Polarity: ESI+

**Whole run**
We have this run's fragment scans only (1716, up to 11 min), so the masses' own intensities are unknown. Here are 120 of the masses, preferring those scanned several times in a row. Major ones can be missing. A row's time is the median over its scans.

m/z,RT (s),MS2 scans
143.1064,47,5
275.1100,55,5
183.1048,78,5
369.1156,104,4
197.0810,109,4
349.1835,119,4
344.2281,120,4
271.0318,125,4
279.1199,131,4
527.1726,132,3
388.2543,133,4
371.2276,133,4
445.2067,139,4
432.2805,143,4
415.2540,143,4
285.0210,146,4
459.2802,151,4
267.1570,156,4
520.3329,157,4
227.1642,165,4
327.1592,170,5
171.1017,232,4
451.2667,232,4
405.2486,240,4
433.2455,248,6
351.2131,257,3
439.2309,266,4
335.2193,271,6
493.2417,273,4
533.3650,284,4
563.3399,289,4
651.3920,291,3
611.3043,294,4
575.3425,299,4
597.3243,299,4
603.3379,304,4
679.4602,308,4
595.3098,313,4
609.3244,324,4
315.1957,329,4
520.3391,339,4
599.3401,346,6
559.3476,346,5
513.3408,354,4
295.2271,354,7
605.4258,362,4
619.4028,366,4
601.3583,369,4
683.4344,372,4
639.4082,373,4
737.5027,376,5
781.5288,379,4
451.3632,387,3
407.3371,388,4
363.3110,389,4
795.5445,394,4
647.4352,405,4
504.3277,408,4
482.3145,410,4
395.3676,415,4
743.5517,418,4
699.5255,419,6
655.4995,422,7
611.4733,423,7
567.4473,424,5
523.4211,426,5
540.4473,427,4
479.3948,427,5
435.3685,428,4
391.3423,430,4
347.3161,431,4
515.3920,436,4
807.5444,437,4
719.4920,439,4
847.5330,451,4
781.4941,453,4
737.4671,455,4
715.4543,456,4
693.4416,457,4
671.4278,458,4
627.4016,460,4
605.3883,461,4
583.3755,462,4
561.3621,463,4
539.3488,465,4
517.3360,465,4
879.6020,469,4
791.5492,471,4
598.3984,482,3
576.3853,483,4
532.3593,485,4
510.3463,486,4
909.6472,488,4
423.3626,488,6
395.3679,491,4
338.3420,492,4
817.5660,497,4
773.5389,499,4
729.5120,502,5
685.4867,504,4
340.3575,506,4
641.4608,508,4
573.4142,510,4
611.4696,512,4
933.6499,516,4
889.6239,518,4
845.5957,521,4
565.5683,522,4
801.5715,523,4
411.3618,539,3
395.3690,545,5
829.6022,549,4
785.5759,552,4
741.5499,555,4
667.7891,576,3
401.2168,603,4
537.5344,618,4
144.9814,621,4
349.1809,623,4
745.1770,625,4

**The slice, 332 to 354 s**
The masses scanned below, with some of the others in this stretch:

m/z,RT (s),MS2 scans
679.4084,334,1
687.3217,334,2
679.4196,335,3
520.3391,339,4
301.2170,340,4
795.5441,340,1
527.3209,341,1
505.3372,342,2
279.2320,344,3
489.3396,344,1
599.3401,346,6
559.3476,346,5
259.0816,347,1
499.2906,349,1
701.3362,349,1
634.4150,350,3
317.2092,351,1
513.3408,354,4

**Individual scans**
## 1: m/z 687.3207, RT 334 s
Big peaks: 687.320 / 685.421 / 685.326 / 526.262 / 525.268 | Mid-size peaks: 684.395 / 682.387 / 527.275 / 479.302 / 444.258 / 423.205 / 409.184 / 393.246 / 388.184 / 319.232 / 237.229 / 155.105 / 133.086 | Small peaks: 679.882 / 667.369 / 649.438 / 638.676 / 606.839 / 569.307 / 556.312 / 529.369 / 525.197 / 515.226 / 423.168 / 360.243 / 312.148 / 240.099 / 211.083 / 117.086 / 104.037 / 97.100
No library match. No confident formula. Precursor loses C6H10O5 to 525.268. Low-mass fragments fit 133.086 C6H13O3+. Often a marker: 133.086 (polyethylene glycol unit); isomers are possible.

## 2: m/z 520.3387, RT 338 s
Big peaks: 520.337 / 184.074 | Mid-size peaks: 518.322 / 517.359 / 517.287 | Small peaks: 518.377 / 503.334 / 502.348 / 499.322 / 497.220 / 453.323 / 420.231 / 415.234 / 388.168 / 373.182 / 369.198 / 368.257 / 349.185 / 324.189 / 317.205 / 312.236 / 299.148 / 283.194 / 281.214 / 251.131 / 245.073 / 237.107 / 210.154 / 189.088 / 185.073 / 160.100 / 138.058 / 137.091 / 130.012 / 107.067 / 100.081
A weak lead: LPC 18:2, C26H50NO7P, [M+H]+. Confidence 0.58.
Peak assignments:
  520.337 C26H51NO7P+ (precursor)
  184.074 C5H15NO4P+

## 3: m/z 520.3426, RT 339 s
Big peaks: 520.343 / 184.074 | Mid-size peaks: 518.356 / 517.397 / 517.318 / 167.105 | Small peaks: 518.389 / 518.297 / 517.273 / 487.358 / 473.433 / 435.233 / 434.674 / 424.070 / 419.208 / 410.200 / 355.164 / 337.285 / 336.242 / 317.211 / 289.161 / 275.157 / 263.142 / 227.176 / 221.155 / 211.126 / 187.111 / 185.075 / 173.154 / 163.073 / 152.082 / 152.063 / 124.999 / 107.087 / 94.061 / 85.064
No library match. No confident formula. Low-mass fragments fit 173.154 C10H21O2+, 152.082 C7H10N3O+.

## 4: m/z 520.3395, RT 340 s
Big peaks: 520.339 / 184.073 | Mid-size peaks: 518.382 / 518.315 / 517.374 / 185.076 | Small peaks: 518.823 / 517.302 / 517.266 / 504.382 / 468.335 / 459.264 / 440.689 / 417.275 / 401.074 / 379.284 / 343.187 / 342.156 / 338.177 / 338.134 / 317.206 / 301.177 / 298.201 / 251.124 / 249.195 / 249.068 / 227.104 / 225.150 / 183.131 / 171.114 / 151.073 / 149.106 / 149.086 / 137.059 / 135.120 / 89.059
A weak lead: LPC 18:2, C26H50NO7P, [M+H]+. Confidence 0.58.
Peak assignments:
  520.339 C26H51NO7P+ (precursor)
  343.187 C14H32O7P+
  298.201 C16H28NO4+
  249.068 C13H14O3P+
  184.073 C5H15NO4P+
  137.059 C8H9O2+

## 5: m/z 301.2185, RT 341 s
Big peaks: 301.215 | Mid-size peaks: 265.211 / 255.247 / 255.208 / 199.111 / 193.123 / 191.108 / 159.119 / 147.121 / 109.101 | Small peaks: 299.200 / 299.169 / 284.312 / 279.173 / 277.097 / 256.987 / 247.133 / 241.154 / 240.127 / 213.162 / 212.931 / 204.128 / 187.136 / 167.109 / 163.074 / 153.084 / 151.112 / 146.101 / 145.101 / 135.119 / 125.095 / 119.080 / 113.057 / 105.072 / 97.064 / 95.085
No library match. No confident formula. Low-mass fragments fit 109.101 C8H13+, 95.085 C7H11+.

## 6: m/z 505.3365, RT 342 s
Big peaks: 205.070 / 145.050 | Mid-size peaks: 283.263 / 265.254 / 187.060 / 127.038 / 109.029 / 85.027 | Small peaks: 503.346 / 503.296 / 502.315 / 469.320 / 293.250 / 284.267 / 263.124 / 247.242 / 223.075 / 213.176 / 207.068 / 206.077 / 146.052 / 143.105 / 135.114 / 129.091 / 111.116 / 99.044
Likely formula C26H48O9 ([M+H]+, ion C26H49O9+). Confidence 0.98. Class: Fatty Acyls.
Peak assignments:
  283.263 C18H35O2+
  247.242 C18H31+
  205.070 C8H13O6+
  187.060 C8H11O5+
  145.050 C6H9O4+
  127.038 C6H7O3+
  109.029 C6H5O2+
  85.027 C4H5O2+

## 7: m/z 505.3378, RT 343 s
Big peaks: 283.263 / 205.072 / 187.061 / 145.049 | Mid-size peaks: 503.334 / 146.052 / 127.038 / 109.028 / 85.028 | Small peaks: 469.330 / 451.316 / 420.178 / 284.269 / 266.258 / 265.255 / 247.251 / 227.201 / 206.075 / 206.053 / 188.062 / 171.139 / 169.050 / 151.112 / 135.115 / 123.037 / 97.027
Ion formula probably C26H49O9+. This scan alone may not settle the call. Confidence 0.71.
Peak assignments:
  283.263 C18H35O2+
  169.050 C8H9O4+
  145.049 C6H9O4+
  109.028 C6H5O2+
  97.027 C5H5O2+
  85.028 C4H5O2+

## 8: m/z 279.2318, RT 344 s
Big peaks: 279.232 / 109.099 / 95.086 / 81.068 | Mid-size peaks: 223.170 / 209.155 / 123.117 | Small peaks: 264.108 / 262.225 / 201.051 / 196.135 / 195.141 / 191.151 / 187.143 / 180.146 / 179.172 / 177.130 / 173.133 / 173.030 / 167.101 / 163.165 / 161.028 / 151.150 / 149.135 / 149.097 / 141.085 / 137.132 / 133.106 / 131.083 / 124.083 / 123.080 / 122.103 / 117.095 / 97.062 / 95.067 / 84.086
The ion is C18H31O2+.

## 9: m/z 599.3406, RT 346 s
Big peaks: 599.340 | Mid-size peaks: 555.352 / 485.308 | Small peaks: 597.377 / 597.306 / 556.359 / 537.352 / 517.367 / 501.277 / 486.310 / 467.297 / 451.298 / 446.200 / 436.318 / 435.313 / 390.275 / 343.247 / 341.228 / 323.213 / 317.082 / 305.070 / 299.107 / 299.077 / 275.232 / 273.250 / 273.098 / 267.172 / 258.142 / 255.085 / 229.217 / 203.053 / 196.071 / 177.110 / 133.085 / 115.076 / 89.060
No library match. No confident formula. Precursor loses CO2 to 555.352. Low-mass fragments fit 89.060 C4H9O2+. Often a marker: 89.060 (polyethylene glycol unit); isomers are possible.

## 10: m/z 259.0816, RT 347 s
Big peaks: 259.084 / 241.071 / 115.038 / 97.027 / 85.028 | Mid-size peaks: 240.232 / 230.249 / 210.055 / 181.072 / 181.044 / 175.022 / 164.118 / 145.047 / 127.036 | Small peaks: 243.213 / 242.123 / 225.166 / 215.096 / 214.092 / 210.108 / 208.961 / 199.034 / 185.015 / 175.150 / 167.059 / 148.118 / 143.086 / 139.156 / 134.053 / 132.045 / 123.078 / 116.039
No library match. Tentative formulas, best first: C12H11N4O3+, score 0.15. Precursor loses H2O to 241.071. Low-mass fragments fit 115.038 C5H7O3+, 85.028 C4H5O2+.

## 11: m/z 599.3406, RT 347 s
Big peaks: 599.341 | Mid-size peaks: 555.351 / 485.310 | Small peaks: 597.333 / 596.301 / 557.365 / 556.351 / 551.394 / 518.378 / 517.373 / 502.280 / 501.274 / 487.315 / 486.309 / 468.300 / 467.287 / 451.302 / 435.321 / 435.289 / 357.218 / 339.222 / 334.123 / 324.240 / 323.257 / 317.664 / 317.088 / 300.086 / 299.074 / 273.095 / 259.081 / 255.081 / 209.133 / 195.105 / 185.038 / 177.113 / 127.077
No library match. No confident formula. Precursor loses CO2 to 555.351.

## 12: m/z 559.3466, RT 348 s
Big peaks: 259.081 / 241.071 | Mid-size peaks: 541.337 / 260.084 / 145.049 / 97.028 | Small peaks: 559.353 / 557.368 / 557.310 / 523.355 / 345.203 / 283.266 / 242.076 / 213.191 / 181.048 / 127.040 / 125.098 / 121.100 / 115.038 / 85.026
The ion is C29H51O10+. Confidence 0.94.
Peak assignments:
  559.353 C29H51O10+ (precursor)
  541.337 C29H49O9+
  259.081 C11H15O7+
  241.071 C11H13O6+
  181.048 C9H9O4+
  145.049 C6H9O4+
  115.038 C5H7O3+
  97.028 C5H5O2+

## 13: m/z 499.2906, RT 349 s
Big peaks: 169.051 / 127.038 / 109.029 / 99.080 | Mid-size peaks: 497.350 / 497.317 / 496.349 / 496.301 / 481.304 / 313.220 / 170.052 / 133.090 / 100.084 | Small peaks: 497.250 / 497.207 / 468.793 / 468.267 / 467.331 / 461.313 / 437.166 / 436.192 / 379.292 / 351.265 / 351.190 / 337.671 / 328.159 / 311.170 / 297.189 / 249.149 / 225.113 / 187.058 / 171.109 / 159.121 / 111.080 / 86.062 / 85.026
The ion is C26H43O9+. Confidence 0.94.
Peak assignments:
  311.170 C13H27O8+
  249.149 C15H21O3+
  127.038 C6H7O3+
  111.080 C7H11O+
  109.029 C6H5O2+
  99.080 C6H11O+

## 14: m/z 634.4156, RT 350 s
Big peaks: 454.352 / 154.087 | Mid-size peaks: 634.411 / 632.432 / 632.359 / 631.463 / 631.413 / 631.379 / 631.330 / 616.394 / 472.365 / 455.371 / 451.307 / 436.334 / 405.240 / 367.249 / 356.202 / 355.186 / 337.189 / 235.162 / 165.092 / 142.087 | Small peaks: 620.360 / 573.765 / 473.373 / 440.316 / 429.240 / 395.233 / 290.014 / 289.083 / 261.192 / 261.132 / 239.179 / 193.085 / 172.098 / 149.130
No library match. No confident formula. Precursor loses C6H12O6 to 454.352. Low-mass fragments fit 142.087 C7H12NO2+.

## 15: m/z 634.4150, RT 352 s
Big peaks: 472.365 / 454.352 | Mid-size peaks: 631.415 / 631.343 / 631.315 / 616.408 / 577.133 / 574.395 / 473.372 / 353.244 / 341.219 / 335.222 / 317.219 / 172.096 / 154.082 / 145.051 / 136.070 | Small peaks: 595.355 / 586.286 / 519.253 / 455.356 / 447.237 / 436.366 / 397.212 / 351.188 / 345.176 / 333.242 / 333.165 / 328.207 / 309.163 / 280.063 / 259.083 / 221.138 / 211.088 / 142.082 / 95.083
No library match. No confident formula. Precursor loses C2H4O2 to 574.395, C6H12O6 to 454.352.

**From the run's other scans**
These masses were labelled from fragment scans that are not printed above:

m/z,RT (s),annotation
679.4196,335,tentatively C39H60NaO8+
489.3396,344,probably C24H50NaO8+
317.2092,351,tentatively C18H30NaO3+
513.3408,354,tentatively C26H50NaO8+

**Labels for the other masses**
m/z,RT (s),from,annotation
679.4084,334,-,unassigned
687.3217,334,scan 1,unassigned
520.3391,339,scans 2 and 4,"tentatively LPC 18:2, C26H50NO7P [M+H]+"
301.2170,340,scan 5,unassigned
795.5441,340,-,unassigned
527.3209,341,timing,probably [M+Na]+ of the molecule that gives 505.3372 (C26H48O9)
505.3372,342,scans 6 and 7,probably C26H48O9 [M+H]+
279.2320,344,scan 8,probably C18H31O2+
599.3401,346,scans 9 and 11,unassigned
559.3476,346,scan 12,C29H51O10+
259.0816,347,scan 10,unassigned
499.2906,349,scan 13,C26H43O9+
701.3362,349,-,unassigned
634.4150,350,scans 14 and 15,unassigned

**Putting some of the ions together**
- At 342 s, 2 masses probably come from one molecule, C26H48O9: 505.3372 [M+H]+ and 527.3209 [M+Na]+.